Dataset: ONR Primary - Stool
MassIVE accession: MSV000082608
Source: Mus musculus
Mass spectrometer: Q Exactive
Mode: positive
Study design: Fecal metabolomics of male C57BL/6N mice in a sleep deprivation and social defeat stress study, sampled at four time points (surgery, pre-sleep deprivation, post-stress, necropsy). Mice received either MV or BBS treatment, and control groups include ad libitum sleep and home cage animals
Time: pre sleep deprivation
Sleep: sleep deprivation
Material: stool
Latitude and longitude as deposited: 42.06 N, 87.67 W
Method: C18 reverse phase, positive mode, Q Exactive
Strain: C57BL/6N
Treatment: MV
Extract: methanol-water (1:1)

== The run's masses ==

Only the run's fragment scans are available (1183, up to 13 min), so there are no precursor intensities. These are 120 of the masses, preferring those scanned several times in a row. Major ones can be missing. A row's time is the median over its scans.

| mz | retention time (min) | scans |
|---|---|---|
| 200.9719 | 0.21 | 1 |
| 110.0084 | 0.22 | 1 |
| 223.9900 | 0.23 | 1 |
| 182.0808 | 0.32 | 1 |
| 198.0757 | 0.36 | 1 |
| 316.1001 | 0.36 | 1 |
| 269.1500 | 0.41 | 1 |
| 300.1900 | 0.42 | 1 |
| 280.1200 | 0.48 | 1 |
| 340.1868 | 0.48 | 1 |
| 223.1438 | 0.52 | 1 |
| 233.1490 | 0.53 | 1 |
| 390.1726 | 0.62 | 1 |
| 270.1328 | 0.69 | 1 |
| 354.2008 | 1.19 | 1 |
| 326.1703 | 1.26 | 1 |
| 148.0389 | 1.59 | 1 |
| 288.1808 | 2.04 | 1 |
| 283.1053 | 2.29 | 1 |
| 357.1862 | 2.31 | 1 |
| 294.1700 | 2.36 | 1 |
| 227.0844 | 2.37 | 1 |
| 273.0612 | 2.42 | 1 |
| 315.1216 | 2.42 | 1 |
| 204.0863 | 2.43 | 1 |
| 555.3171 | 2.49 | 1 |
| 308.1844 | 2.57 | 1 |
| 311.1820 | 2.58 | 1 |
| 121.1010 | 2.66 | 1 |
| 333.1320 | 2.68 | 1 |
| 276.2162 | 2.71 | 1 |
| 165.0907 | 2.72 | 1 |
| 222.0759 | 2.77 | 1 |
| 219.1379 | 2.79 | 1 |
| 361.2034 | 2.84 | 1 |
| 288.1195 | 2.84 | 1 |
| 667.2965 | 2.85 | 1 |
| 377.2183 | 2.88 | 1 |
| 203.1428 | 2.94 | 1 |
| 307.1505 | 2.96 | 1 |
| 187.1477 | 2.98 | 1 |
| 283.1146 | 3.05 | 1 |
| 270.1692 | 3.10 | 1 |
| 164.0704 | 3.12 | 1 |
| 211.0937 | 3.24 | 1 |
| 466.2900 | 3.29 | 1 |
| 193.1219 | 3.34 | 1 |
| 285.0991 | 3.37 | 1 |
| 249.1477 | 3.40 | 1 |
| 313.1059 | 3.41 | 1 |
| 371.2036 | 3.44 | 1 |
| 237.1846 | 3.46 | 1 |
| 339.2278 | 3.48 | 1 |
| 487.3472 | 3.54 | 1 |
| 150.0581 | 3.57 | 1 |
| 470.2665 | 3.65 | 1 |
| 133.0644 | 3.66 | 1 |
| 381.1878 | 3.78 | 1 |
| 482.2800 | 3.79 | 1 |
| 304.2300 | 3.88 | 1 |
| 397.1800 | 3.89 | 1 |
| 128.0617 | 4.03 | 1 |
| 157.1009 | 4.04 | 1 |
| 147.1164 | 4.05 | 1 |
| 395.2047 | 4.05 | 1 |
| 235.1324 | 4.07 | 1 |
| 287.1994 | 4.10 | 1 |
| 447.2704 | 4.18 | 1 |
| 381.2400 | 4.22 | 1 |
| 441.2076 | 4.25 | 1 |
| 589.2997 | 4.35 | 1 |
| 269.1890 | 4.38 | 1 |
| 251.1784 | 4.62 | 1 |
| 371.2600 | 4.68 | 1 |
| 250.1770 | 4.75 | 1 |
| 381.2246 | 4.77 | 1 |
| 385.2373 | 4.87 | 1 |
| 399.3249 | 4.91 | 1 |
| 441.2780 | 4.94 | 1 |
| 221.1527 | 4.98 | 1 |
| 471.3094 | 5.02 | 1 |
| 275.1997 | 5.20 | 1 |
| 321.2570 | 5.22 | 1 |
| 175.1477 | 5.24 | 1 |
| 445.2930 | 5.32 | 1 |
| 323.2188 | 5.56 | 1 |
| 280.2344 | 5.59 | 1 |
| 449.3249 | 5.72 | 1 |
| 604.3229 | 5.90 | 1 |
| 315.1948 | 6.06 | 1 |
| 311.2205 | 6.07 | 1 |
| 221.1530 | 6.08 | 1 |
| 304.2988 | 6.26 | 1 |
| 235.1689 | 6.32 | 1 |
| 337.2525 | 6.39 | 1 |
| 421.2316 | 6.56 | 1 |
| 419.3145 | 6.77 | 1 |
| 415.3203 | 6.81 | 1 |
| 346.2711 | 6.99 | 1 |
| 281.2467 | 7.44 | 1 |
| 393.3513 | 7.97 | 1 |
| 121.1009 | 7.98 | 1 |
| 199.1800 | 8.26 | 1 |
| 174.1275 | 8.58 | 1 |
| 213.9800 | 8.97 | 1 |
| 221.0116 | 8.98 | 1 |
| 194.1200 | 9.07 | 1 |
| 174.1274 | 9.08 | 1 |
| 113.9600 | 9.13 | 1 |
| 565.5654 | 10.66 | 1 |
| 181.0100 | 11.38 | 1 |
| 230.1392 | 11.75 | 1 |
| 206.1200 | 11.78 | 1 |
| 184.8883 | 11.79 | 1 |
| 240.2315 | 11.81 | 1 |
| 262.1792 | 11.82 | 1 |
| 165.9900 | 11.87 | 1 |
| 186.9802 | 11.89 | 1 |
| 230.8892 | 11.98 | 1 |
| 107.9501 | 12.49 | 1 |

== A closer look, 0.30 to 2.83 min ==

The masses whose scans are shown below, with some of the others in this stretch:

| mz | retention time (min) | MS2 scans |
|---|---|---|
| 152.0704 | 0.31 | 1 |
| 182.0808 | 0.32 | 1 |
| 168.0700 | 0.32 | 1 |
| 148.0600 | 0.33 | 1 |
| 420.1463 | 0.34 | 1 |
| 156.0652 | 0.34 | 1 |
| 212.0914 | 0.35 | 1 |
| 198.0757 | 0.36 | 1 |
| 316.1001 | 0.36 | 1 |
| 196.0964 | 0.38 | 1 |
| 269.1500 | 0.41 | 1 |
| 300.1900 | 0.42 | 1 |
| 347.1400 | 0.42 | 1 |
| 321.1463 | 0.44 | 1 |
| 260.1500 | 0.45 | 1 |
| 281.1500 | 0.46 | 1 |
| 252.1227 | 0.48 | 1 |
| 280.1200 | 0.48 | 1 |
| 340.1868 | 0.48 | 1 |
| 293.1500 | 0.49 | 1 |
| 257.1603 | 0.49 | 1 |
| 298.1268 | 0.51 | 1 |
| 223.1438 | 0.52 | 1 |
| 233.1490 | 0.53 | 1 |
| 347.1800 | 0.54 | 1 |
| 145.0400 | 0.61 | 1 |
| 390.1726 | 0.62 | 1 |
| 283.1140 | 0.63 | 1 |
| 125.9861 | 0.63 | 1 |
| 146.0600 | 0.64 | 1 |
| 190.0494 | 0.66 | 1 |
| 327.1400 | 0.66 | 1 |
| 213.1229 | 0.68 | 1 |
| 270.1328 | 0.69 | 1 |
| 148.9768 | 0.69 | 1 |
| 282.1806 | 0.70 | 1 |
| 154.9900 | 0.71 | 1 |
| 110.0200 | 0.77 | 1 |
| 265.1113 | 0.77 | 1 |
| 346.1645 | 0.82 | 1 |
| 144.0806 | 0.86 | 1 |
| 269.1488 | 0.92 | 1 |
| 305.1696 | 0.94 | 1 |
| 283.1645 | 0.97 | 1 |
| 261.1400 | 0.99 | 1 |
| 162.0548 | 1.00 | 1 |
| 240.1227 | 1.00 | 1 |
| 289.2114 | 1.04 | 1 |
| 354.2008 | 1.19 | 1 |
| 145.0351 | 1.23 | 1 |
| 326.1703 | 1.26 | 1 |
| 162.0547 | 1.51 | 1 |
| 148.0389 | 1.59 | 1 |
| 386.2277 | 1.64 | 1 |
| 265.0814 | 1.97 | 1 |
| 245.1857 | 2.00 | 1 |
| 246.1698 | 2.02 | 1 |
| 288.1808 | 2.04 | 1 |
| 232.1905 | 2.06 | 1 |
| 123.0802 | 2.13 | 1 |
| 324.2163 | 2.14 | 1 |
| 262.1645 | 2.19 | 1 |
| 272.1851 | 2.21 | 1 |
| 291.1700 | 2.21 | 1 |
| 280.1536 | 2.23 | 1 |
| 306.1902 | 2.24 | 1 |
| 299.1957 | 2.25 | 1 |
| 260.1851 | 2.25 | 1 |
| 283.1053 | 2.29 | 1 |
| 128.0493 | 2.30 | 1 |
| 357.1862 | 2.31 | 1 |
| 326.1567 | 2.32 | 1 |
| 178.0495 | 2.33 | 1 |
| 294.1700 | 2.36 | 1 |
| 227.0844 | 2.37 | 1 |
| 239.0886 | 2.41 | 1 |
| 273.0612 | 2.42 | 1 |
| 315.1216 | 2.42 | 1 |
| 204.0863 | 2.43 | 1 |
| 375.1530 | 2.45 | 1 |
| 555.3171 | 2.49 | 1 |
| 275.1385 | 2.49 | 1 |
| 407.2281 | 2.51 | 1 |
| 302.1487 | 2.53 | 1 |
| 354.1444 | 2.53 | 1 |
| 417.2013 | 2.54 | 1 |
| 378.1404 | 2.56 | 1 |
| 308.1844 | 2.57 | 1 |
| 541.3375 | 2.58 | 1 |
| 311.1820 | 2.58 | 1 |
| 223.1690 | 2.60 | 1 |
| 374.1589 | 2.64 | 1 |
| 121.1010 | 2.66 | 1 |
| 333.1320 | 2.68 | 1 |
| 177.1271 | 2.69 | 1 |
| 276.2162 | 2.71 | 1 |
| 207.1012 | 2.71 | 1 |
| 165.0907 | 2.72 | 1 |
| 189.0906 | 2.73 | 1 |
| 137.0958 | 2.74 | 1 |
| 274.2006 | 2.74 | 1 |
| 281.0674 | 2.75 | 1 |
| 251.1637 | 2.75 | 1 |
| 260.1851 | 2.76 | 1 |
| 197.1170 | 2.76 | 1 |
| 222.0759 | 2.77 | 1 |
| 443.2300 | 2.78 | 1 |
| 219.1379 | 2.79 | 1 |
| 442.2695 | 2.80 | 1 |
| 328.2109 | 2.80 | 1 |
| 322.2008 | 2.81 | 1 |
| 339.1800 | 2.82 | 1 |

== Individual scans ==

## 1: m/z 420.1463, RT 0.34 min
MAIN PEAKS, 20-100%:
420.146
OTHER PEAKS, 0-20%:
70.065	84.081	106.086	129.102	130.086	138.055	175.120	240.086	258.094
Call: Precursor loses C6H10O5 to 258.094. Low-mass fragments fit 138.055 C7H8NO2+, 130.086 C6H12NO2+, 129.102 C6H13N2O+, 106.086 C4H12NO2+, 84.081 C5H10N+, 70.065 C4H8N+.

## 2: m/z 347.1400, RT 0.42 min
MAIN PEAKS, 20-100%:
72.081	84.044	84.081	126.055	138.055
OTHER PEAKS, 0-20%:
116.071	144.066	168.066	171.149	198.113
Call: Tentative composition C12H24N2NaO8+. This ion alone may not settle the call. (p = 0.52).
Peak assignments:
  198.113 = C10H16NO3+
  171.149 = C9H19N2O+
  168.066 = C8H10NO3+
  144.066 = C6H10NO3+
  138.055 = C7H8NO2+
  126.055 = C6H8NO2+
  116.071 = C5H10NO2+
  84.081 = C5H10N+
  84.044 = C4H6NO+
  72.081 = C4H10N+

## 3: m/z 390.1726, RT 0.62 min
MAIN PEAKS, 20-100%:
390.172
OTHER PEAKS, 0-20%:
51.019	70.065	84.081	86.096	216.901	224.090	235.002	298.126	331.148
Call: Low-mass fragments fit 86.096 C5H12N+, 84.081 C5H10N+, 70.065 C4H8N+.

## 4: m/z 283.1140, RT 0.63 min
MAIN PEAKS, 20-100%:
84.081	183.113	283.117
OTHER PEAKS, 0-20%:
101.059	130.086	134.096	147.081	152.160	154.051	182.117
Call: Formula candidates: C10H23N2O3S2+, score 0.54. If right, neutral C10H22N2O3S2, [M+H]+. Under C10H23N2O3S2+: fragment formulas: 183.113 C9H15N2O2+, 182.117 C10H16NO2+, 154.051 C7H8NO3+, 147.081 C10H11O+, 134.096 C9H12N+, 130.086 C6H12NO2+, 101.059 C5H9O2+, 84.081 C5H10N+.

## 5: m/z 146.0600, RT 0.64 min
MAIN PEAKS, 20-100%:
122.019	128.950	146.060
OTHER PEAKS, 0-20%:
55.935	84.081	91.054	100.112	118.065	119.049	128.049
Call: Tentative composition C9H8NO+.

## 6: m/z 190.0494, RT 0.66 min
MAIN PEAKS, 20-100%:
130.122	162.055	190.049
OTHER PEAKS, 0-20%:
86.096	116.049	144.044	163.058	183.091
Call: Tentatively Kynurenic acid, O=C(O)c1cc(=O)c2ccccc2[nH]1 (C10H7NO3, [M+H]+). (p = 0.67).
Peak assignments:
  190.049 = C10H8NO3+ (precursor)
  162.055 = C9H8NO2+ (loss of CO)
  144.044 = C9H6NO+ (loss of CH2O2)
  116.049 = C8H6N+ (loss of C2H2O3)
Structure candidates for C10H7NO3 [M+H]+, most likely first:
  Kynurenic acid, O=C(O)c1cc(=O)c2ccccc2[nH]1 (0.67)
  8-hydroxy-2-quinolinecarboxylic acid, O=C(O)c1ccc2cccc(O)c2n1 (0.05)
  3-Hydroxyquinoline-2-carboxylic acid, O=C(O)c1nc2ccccc2cc1O (0.03)
  something else (0.25)

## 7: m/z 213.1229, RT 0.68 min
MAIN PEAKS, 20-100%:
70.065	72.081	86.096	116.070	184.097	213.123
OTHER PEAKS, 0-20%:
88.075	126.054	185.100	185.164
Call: [M+H]+ of C10H16N2O3; a weak lead is Pro-Pro, O=C(O)C1CCCN1C(=O)C1CCCN1 or something close to it. (p = 0.54).
Peak assignments:
  213.123 = C10H17N2O3+ (precursor)
  184.097 = C9H14NO3+ (loss of CH3N)
  126.054 = C6H8NO2+ (loss of C4H9NO)
  116.070 = C5H10NO2+ (loss of C5H7NO)
  88.075 = C4H10NO+
  86.096 = C5H12N+
  72.081 = C4H10N+
  70.065 = C4H8N+

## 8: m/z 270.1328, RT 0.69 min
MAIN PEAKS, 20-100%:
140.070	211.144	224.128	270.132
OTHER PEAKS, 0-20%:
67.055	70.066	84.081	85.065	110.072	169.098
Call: Tentative composition C13H20NO5+. (p = 0.82).
Peak assignments:
  270.132 = C13H20NO5+ (precursor)
  224.128 = C12H18NO3+ (loss of CH2O2)
  140.070 = C7H10NO2+
  85.065 = C5H9O+
  84.081 = C5H10N+
  70.066 = C4H8N+
  67.055 = C5H7+

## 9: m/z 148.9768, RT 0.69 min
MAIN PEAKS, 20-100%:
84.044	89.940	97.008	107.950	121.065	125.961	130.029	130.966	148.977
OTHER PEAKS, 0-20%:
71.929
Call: Likely iron adduct ion: FeC2H7NO3+. (p = 0.97)

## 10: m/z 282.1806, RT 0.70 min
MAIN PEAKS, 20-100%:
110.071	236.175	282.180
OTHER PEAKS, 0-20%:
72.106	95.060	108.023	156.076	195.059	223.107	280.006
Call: [M+H]+ of C14H23N3O3; a weak lead is 3-(1H-imidazol-5-yl)-2-(octanoylamino)propanoic acid, CCCCCCCC(=O)NC(Cc1cnc[nH]1)C(=O)O or something close to it. (p = 0.66). Class: Carboxylic acids and derivatives.
Peak assignments:
  282.180 = C14H24N3O3+ (precursor)
  236.175 = C13H22N3O+ (loss of CH2O2)
  223.107 = C11H15N2O3+ (loss of C3H9N)
  156.076 = C6H10N3O2+
  110.071 = C5H8N3+
  95.060 = C5H7N2+

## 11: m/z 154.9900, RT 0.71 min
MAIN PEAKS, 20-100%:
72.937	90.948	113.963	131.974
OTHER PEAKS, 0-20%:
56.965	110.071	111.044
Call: Reads as inorganic or metal-containing ion. (p = 0.80)

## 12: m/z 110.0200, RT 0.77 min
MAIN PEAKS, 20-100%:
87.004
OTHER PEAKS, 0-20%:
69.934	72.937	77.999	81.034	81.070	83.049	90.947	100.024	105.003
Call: Reads as inorganic or metal-containing ion. A better scan would help confirm this. (p = 0.90)

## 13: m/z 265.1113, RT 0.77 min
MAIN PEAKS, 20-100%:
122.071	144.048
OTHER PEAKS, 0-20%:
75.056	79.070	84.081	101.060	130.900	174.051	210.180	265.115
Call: Tentative composition C12H17N4OS+. (p = 0.82). Class: Diazines.
Peak assignments:
  144.048 = C6H10NOS+
  122.071 = C6H8N3+
  84.081 = C5H10N+
  75.056 = C2H7N2O+

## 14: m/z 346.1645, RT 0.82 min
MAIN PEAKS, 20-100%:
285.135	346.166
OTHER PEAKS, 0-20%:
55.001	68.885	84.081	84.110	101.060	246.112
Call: Tentatively COc1cccc(OC)c1OCCNCC1COc2ccccc2O1 (C19H23NO5, [M+H]+). A better scan would help confirm this. (p = 0.53).
Peak assignments:
  346.166 = C19H24NO5+ (precursor)
  285.135 = C17H19NO3+•
  246.112 = C14H16NO3+
  101.060 = C5H9O2+
  84.081 = C5H10N+
Structure candidates for C19H23NO5 [M+H]+, most likely first:
  COc1cccc(OC)c1OCCNCC1COc2ccccc2O1 (0.53)
  something else (0.47)

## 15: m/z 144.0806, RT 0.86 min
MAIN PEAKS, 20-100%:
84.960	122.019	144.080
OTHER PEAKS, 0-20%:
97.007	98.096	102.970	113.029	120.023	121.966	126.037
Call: Tentative composition C10H10N+. The call may need more than this one scan. Some main peaks are unassigned, so the spectrum may be mixed.

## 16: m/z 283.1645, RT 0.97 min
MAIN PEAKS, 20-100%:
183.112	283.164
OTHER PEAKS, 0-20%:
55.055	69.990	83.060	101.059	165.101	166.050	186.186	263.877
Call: Tentative composition C14H23N2O4+. (p = 0.62).
Peak assignments:
  283.164 = C14H23N2O4+ (precursor)
  183.112 = C9H15N2O2+
  166.050 = C8H8NO3+
  165.101 = C9H13N2O+
  101.059 = C5H9O2+
  83.060 = C4H7N2+
  55.055 = C4H7+
Structure candidates for C14H23N2O4 [M]+, most likely first:
  Cc1n(CCCCC(=O)O)cc[n+]1CCCCC(=O)O (in silico) (0.16)
  something else (0.84)

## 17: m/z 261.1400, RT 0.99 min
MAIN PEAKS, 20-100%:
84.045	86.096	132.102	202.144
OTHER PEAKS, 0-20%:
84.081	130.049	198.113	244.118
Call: Low-mass fragments fit 132.102 C6H14NO2+, 86.096 C5H12N+, 84.081 C5H10N+, 84.045 C4H6NO+.

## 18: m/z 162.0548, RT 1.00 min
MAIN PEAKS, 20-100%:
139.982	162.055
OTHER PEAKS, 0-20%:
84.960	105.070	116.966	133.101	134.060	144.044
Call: Tentative composition C9H8NO2+.

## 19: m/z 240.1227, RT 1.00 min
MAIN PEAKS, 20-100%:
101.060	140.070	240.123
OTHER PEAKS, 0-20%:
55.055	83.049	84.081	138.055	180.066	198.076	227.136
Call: Tentative composition C12H18NO4+. A better scan would help confirm this. (p = 0.79).
Peak assignments:
  240.123 = C12H18NO4+ (precursor)
  198.076 = C9H12NO4+ (loss of C3H6)
  180.066 = C9H10NO3+ (loss of C3H8O)
  140.070 = C7H10NO2+
  138.055 = C7H8NO2+
  101.060 = C5H9O2+
  84.081 = C5H10N+
  83.049 = C5H7O+
  55.055 = C4H7+

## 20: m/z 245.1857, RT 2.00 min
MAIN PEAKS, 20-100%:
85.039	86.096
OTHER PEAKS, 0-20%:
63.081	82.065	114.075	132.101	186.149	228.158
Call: Ion C12H25N2O3+, likely [M+H]+ of C12H24N2O3; structure open. (p = 0.97). Class: Carboxylic acids and derivatives.
Peak assignments:
  186.149 = C10H20NO2+ (loss of C2H5NO)
  132.101 = C6H14NO2+
  86.096 = C5H12N+
  85.039 = C3H5N2O+
Structure candidates for C12H24N2O3 [M+H]+, most likely first:
  H-Leu-Ile-OH, CCC(C)C(NC(=O)C(N)CC(C)C)C(=O)O (0.08)
  Leucylleucine, CC(C)CC(N)C(=O)NC(CC(C)C)C(=O)O (0.05)
  something else (0.87)

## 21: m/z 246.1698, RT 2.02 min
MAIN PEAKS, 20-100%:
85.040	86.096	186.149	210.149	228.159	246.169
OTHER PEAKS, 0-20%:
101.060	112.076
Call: The ion is C12H24NO4+. (p = 1.00).
Peak assignments:
  246.169 = C12H24NO4+ (precursor)
  228.159 = C12H22NO3+ (loss of H2O)
  210.149 = C12H20NO2+ (loss of 2 H2O)
  186.149 = C10H20NO2+ (loss of C2H4O2)
  112.076 = C6H10NO+
  101.060 = C5H9O2+
  86.096 = C5H12N+

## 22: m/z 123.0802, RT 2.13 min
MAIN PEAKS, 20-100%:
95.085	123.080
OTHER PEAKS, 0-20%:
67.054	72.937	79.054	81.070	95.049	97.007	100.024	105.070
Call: The ion is C8H11O+. (p = 1.00).
Peak assignments:
  123.080 = C8H11O+ (precursor)
  105.070 = C8H9+ (loss of H2O)
  95.085 = C7H11+ (loss of CO)
  95.049 = C6H7O+ (loss of C2H4)
  81.070 = C6H9+ (loss of C2H2O)
  79.054 = C6H7+ (loss of C2H4O)
  67.054 = C5H7+ (loss of C3H4O)

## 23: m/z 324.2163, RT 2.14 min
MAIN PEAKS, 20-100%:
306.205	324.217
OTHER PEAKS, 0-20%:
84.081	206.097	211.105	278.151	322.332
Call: Tentative composition C18H30NO4+. (p = 0.89).
Peak assignments:
  324.217 = C18H30NO4+ (precursor)
  306.205 = C18H28NO3+ (loss of H2O)
  278.151 = C16H22O4+•
  84.081 = C5H10N+
Structure candidates for C18H29NO4 [M+H]+, most likely first:
  CCC(O)c1ccc(OCC(O)CN2CCCCC2)c(OC)c1 (0.17)
  C=CCOC1CCCN(C(=O)CC(C(=O)O)C2CCCCC2)C1 (0.04)
  something else (0.79)

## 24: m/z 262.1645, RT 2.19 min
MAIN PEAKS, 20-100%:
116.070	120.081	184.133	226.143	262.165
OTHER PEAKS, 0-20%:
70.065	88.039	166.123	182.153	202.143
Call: Ion C12H24NO5+, likely [M+H]+ of C12H23NO5; structure open. (p = 1.00).
Peak assignments:
  262.165 = C12H24NO5+ (precursor)
  226.143 = C12H20NO3+ (loss of 2 H2O)
  202.143 = C10H20NO3+ (loss of C2H4O2)
  184.133 = C10H18NO2+ (loss of C2H6O3)
  182.153 = C11H20NO+ (loss of CH4O4)
  166.123 = C10H16NO+
  120.081 = C8H10N+
  116.070 = C5H10NO2+
  88.039 = C3H6NO2+
  70.065 = C4H8N+

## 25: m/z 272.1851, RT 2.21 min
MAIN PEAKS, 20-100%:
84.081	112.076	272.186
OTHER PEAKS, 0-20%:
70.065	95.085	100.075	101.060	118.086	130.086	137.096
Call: The ion is C14H26NO4+. (p = 0.99).
Peak assignments:
  272.186 = C14H26NO4+ (precursor)
  137.096 = C9H13O+
  130.086 = C6H12NO2+
  118.086 = C5H12NO2+
  112.076 = C6H10NO+
  101.060 = C5H9O2+
  100.075 = C5H10NO+
  95.085 = C7H11+
  84.081 = C5H10N+
  70.065 = C4H8N+

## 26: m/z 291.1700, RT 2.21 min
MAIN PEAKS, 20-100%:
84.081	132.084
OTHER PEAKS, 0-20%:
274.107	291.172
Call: Tentative composition C13H27N2O3S+. (p = 0.67).
Peak assignments:
  291.172 = C13H27N2O3S+ (precursor)
  132.084 = C6H14NS+
  84.081 = C5H10N+

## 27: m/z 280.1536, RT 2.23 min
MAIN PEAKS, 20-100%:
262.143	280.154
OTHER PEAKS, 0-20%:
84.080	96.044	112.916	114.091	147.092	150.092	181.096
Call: The ion is C15H22NO4+. (p = 0.99).
Peak assignments:
  280.154 = C15H22NO4+ (precursor)
  262.143 = C15H20NO3+ (loss of H2O)
  150.092 = C9H12NO+
  114.091 = C6H12NO+
  96.044 = C5H6NO+
  84.080 = C5H10N+

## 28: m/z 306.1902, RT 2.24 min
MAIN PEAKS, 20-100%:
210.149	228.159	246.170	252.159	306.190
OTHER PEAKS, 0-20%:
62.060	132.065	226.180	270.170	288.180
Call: Ion C14H28NO6+, likely [M+H]+ of C14H27NO6; structure open. (p = 0.99).
Peak assignments:
  306.190 = C14H28NO6+ (precursor)
  288.180 = C14H26NO5+ (loss of H2O)
  270.170 = C14H24NO4+ (loss of 2 H2O)
  252.159 = C14H22NO3+ (loss of 3 H2O)
  246.170 = C12H24NO4+ (loss of C2H4O2)
  228.159 = C12H22NO3+ (loss of C2H6O3)
  226.180 = C13H24NO2+ (loss of CH4O4)
  210.149 = C12H20NO2+
  132.065 = C5H10NO3+
  62.060 = C2H8NO+

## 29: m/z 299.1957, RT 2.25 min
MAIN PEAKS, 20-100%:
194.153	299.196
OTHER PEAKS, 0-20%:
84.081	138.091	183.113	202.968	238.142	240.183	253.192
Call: Tentative composition C15H27N2O4+. (p = 0.89).
Peak assignments:
  299.196 = C15H27N2O4+ (precursor)
  194.153 = C12H20NO+
  183.113 = C9H15N2O2+
  138.091 = C8H12NO+
  84.081 = C5H10N+

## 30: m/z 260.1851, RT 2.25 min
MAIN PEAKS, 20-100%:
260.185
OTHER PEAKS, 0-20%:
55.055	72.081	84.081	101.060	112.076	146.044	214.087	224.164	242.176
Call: The ion is C13H26NO4+. (p = 1.00).
Peak assignments:
  260.185 = C13H26NO4+ (precursor)
  224.164 = C13H22NO2+ (loss of 2 H2O)
  146.044 = C5H8NO4+
  112.076 = C6H10NO+
  101.060 = C5H9O2+
  84.081 = C5H10N+
  72.081 = C4H10N+
  55.055 = C4H7+

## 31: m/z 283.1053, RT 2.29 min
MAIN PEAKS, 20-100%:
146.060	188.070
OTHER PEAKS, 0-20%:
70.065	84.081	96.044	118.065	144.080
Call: The ion is C16H15N2O3+. (p = 0.94).
Peak assignments:
  188.070 = C11H10NO2+ (loss of C5H5NO)
  146.060 = C9H8NO+
  144.080 = C10H10N+
  96.044 = C5H6NO+
Structure candidates for C16H15N2O3 [M]+, most likely first:
  O=C(O)C(Cc1c[nH]c2ccccc12)[n+]1cccc(O)c1 (in silico) (0.23)
  something else (0.77)

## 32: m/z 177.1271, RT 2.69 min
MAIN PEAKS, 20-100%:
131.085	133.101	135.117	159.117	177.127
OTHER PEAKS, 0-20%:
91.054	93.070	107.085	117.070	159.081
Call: The ion is C12H17O+. (p = 1.00).
Peak assignments:
  177.127 = C12H17O+ (precursor)
  159.117 = C12H15+ (loss of H2O)
  135.117 = C10H15+ (loss of C2H2O)
  133.101 = C10H13+ (loss of C2H4O)
  131.085 = C10H11+ (loss of C2H6O)
  117.070 = C9H9+ (loss of C3H8O)
  107.085 = C8H11+ (loss of C4H6O)
  93.070 = C7H9+ (loss of C5H8O)
  91.054 = C7H7+ (loss of C5H10O)

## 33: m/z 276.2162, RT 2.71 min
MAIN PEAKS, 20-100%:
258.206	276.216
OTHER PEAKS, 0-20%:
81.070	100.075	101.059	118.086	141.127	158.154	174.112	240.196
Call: Ion C14H30NO4+, likely [M+H]+ of C14H29NO4; structure open. (p = 0.96).
Peak assignments:
  276.216 = C14H30NO4+ (precursor)
  258.206 = C14H28NO3+ (loss of H2O)
  240.196 = C14H26NO2+ (loss of 2 H2O)
  174.112 = C8H16NO3+
  158.154 = C9H20NO+
  141.127 = C9H17O+
  118.086 = C5H12NO2+
  101.059 = C5H9O2+
  100.075 = C5H10NO+
  81.070 = C6H9+

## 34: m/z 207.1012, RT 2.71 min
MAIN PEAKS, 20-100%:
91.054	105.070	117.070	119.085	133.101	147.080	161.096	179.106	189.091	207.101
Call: The ion is C12H15O3+. (p = 1.00).
Peak assignments:
  207.101 = C12H15O3+ (precursor)
  189.091 = C12H13O2+ (loss of H2O)
  179.106 = C11H15O2+ (loss of CO)
  161.096 = C11H13O+ (loss of CH2O2)
  147.080 = C10H11O+ (loss of C2H4O2)
  133.101 = C10H13+ (loss of C2H2O3)
  119.085 = C9H11+ (loss of C3H4O3)
  117.070 = C9H9+ (loss of C3H6O3)
  105.070 = C8H9+
  91.054 = C7H7+

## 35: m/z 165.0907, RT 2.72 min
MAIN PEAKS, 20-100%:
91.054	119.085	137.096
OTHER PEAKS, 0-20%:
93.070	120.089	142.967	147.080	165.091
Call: The ion is C10H13O2+. (p = 1.00).
Peak assignments:
  165.091 = C10H13O2+ (precursor)
  147.080 = C10H11O+ (loss of H2O)
  137.096 = C9H13O+ (loss of CO)
  119.085 = C9H11+ (loss of CH2O2)
  93.070 = C7H9+ (loss of C3H4O2)
  91.054 = C7H7+ (loss of C3H6O2)

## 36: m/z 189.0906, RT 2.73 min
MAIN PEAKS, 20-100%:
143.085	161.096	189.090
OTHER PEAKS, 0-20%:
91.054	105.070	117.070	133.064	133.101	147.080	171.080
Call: The ion is C12H13O2+. (p = 1.00).
Peak assignments:
  189.090 = C12H13O2+ (precursor)
  171.080 = C12H11O+ (loss of H2O)
  161.096 = C11H13O+ (loss of CO)
  147.080 = C10H11O+ (loss of C2H2O)
  143.085 = C11H11+ (loss of CH2O2)
  133.101 = C10H13+ (loss of C2O2)
  133.064 = C9H9O+ (loss of C3H4O)
  117.070 = C9H9+ (loss of C3H4O2)
  105.070 = C8H9+ (loss of C4H4O2)
  91.054 = C7H7+ (loss of C5H6O2)

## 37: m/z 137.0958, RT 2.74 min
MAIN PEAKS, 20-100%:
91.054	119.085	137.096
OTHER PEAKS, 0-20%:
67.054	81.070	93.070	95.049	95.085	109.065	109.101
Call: The ion is C9H13O+. (p = 1.00).
Peak assignments:
  137.096 = C9H13O+ (precursor)
  119.085 = C9H11+ (loss of H2O)
  109.101 = C8H13+ (loss of CO)
  109.065 = C7H9O+ (loss of C2H4)
  95.085 = C7H11+ (loss of C2H2O)
  95.049 = C6H7O+ (loss of C3H6)
  93.070 = C7H9+ (loss of C2H4O)
  91.054 = C7H7+ (loss of C2H6O)
  81.070 = C6H9+ (loss of C3H4O)
  67.054 = C5H7+ (loss of C4H6O)

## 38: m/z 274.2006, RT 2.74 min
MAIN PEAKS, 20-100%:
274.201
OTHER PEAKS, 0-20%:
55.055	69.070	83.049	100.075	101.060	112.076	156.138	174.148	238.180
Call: Ion C14H28NO4+, likely [M+H]+ of C14H27NO4; structure open. (p = 0.97).
Peak assignments:
  274.201 = C14H28NO4+ (precursor)
  238.180 = C14H24NO2+ (loss of 2 H2O)
  174.148 = C9H20NO2+
  156.138 = C9H18NO+
  112.076 = C6H10NO+
  101.060 = C5H9O2+
  100.075 = C5H10NO+
  83.049 = C5H7O+
  69.070 = C5H9+
  55.055 = C4H7+
Structure candidates for C14H27NO4 [M+H]+, most likely first:
  O=C(O)CCCCCCCCNCCCCC(=O)O (in silico) (0.16)
  something else (0.84)

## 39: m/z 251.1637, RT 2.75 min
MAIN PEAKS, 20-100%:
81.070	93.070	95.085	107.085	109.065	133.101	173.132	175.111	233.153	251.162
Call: The ion is C15H23O3+. (p = 1.00).
Peak assignments:
  251.162 = C15H23O3+ (precursor)
  233.153 = C15H21O2+ (loss of H2O)
  175.111 = C12H15O+ (loss of C3H8O2)
  173.132 = C13H17+ (loss of C2H6O3)
  133.101 = C10H13+
  109.065 = C7H9O+
  107.085 = C8H11+
  95.085 = C7H11+
  93.070 = C7H9+
  81.070 = C6H9+

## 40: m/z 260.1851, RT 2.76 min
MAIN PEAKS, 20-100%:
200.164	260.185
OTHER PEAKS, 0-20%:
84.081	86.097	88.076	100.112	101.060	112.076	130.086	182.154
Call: The ion is C13H26NO4+. (p = 0.99).
Peak assignments:
  260.185 = C13H26NO4+ (precursor)
  200.164 = C11H22NO2+ (loss of C2H4O2)
  182.154 = C11H20NO+ (loss of C2H6O3)
  130.086 = C6H12NO2+
  112.076 = C6H10NO+
  101.060 = C5H9O2+
  100.112 = C6H14N+
  88.076 = C4H10NO+
  86.097 = C5H12N+
  84.081 = C5H10N+

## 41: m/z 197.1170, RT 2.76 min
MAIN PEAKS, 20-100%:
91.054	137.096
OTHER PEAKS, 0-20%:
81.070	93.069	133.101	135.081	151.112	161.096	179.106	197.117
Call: The ion is C11H17O3+. (p = 1.00).
Peak assignments:
  197.117 = C11H17O3+ (precursor)
  179.106 = C11H15O2+ (loss of H2O)
  161.096 = C11H13O+ (loss of 2 H2O)
  151.112 = C10H15O+ (loss of CH2O2)
  137.096 = C9H13O+ (loss of C2H4O2)
  135.081 = C9H11O+ (loss of C2H6O2)
  133.101 = C10H13+ (loss of CH2O2 + H2O)
  93.069 = C7H9+
  91.054 = C7H7+
  81.070 = C6H9+

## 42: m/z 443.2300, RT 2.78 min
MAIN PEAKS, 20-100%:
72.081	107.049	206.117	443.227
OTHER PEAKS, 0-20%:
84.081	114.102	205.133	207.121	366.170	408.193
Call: Low-mass fragments fit 114.102 C5H12N3+, 107.049 C7H7O+, 84.081 C5H10N+, 72.081 C4H10N+.

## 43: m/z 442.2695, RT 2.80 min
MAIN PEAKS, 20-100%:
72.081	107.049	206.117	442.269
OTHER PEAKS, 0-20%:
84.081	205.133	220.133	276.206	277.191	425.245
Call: Ion C25H36N3O4+, likely [M+H]+ of C25H35N3O4; structure open. (p = 0.95). Class: Phenols.
Peak assignments:
  442.269 = C25H36N3O4+ (precursor)
  277.191 = C16H25N2O2+
  276.206 = C16H26N3O+
  220.133 = C13H18NO2+
  206.117 = C12H16NO2+
  205.133 = C12H17N2O+
  107.049 = C7H7O+
  84.081 = C5H10N+
  72.081 = C4H10N+
Structure candidates for C25H35N3O4 [M+H]+, most likely first:
  NCCCCN(CCCNC(=O)CCc1ccc(O)cc1)C(=O)CCc1ccc(O)cc1 (in silico) (0.17)
  O=C(CCc1ccc(O)cc1)NCCCCNCCCNC(=O)CCc1ccc(O)cc1 (in silico) (0.03)
  something else (0.80)

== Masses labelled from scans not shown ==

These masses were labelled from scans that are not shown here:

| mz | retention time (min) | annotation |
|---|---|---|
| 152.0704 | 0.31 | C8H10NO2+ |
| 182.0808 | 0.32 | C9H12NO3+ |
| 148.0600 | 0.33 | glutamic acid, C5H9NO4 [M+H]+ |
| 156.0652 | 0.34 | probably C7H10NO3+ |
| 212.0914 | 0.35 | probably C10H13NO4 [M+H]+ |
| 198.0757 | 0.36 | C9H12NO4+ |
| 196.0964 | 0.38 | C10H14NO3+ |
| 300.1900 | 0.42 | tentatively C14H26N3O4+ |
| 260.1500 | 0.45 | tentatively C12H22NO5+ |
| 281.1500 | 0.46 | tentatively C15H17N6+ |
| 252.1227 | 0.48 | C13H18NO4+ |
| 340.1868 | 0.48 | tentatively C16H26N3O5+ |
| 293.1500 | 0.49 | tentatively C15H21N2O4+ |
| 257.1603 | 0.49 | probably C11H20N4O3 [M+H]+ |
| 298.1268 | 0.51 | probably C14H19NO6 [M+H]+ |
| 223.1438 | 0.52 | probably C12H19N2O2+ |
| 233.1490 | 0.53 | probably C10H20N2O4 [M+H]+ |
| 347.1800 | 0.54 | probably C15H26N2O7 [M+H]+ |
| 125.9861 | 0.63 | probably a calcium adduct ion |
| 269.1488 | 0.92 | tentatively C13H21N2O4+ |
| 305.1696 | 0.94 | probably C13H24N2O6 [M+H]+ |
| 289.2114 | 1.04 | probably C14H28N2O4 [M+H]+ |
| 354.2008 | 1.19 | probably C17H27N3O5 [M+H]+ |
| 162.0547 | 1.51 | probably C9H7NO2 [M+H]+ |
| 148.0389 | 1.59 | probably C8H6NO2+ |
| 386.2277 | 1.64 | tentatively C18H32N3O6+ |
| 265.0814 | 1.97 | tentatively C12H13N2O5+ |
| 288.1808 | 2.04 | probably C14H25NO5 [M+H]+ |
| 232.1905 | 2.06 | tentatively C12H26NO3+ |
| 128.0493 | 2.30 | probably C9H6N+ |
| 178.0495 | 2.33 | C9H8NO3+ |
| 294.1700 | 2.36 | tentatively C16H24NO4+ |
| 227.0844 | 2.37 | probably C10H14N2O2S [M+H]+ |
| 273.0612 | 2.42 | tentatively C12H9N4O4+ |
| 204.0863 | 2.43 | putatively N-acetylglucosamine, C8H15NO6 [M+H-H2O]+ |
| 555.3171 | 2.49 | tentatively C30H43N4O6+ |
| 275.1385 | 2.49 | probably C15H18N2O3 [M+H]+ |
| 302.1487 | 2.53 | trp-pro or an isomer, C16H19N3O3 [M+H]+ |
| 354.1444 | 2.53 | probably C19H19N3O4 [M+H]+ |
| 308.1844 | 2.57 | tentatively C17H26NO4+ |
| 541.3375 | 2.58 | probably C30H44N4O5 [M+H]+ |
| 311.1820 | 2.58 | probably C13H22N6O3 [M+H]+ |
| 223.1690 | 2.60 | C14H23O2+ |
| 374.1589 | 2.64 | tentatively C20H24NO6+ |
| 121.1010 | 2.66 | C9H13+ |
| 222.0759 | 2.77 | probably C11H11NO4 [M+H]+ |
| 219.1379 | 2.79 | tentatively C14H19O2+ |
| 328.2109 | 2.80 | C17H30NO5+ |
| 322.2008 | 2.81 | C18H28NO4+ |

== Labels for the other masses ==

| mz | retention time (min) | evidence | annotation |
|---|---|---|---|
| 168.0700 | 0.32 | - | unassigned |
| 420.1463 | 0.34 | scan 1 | unassigned |
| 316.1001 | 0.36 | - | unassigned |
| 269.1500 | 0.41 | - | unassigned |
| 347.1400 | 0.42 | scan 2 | tentatively C12H24N2NaO8+ |
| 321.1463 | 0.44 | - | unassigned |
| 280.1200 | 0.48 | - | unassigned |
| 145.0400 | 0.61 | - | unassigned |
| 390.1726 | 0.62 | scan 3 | unassigned |
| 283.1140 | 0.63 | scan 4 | unassigned |
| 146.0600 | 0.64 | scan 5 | tentatively C9H8NO+ |
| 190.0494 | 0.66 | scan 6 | tentatively Kynurenic acid, C10H7NO3 [M+H]+ |
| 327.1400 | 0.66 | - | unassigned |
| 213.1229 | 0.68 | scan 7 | tentatively Pro-Pro or an isomer, C10H16N2O3 [M+H]+ |
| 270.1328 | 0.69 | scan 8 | tentatively C13H20NO5+ |
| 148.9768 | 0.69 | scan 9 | probably an iron adduct ion |
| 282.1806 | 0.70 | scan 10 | tentatively 3-(1H-imidazol-5-yl)-2-(octanoylamino)propanoic acid or an isomer, C14H23N3O3 [M+H]+ |
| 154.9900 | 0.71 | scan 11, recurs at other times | probably an inorganic or metal-containing ion (perhaps background, or a peak's tail) |
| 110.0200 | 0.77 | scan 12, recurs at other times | probably an inorganic or metal-containing ion (perhaps background, or a peak's tail) |
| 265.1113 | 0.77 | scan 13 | tentatively C12H17N4OS+ |
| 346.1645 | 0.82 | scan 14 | tentatively COc1cccc(OC)c1OCCNCC1COc2ccccc2O1, C19H23NO5 [M+H]+ |
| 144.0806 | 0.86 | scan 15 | tentatively C10H10N+ (the spectrum may be mixed) |
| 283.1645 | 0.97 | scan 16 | tentatively C14H23N2O4+ |
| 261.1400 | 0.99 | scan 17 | unassigned |
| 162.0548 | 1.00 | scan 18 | tentatively C9H8NO2+ |
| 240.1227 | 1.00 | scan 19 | tentatively C12H18NO4+ |
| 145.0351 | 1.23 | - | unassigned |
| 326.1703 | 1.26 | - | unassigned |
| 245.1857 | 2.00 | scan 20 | probably C12H24N2O3 [M+H]+ |
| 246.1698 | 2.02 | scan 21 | C12H24NO4+ |
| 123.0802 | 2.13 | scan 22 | C8H11O+ |
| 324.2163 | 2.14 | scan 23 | tentatively C18H30NO4+ |
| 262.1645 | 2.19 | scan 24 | probably C12H23NO5 [M+H]+ |
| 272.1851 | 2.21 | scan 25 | C14H26NO4+ |
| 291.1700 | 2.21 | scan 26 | tentatively C13H27N2O3S+ |
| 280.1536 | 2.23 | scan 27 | C15H22NO4+ |
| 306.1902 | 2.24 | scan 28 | probably C14H27NO6 [M+H]+ |
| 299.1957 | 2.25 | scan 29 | tentatively C15H27N2O4+ |
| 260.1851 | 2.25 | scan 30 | C13H26NO4+ |
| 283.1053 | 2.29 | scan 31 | C16H15N2O3+ |
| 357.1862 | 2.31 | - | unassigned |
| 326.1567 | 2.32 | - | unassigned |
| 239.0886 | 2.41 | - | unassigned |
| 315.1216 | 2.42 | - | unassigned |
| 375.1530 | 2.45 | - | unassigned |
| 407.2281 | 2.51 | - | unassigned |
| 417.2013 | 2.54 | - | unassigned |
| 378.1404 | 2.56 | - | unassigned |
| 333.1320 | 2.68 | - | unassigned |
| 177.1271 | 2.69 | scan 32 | C12H17O+ |
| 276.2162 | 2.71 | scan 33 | probably C14H29NO4 [M+H]+ |
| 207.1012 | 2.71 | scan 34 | C12H15O3+ |
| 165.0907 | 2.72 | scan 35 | C10H13O2+ |
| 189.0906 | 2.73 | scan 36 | C12H13O2+ |
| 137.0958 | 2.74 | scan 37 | C9H13O+ |
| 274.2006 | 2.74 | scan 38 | probably C14H27NO4 [M+H]+ |
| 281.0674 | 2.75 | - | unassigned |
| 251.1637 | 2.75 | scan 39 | C15H23O3+ |
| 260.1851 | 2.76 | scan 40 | C13H26NO4+ |
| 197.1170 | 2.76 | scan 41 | C11H17O3+ |
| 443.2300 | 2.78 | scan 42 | unassigned |
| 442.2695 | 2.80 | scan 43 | probably C25H35N3O4 [M+H]+ |
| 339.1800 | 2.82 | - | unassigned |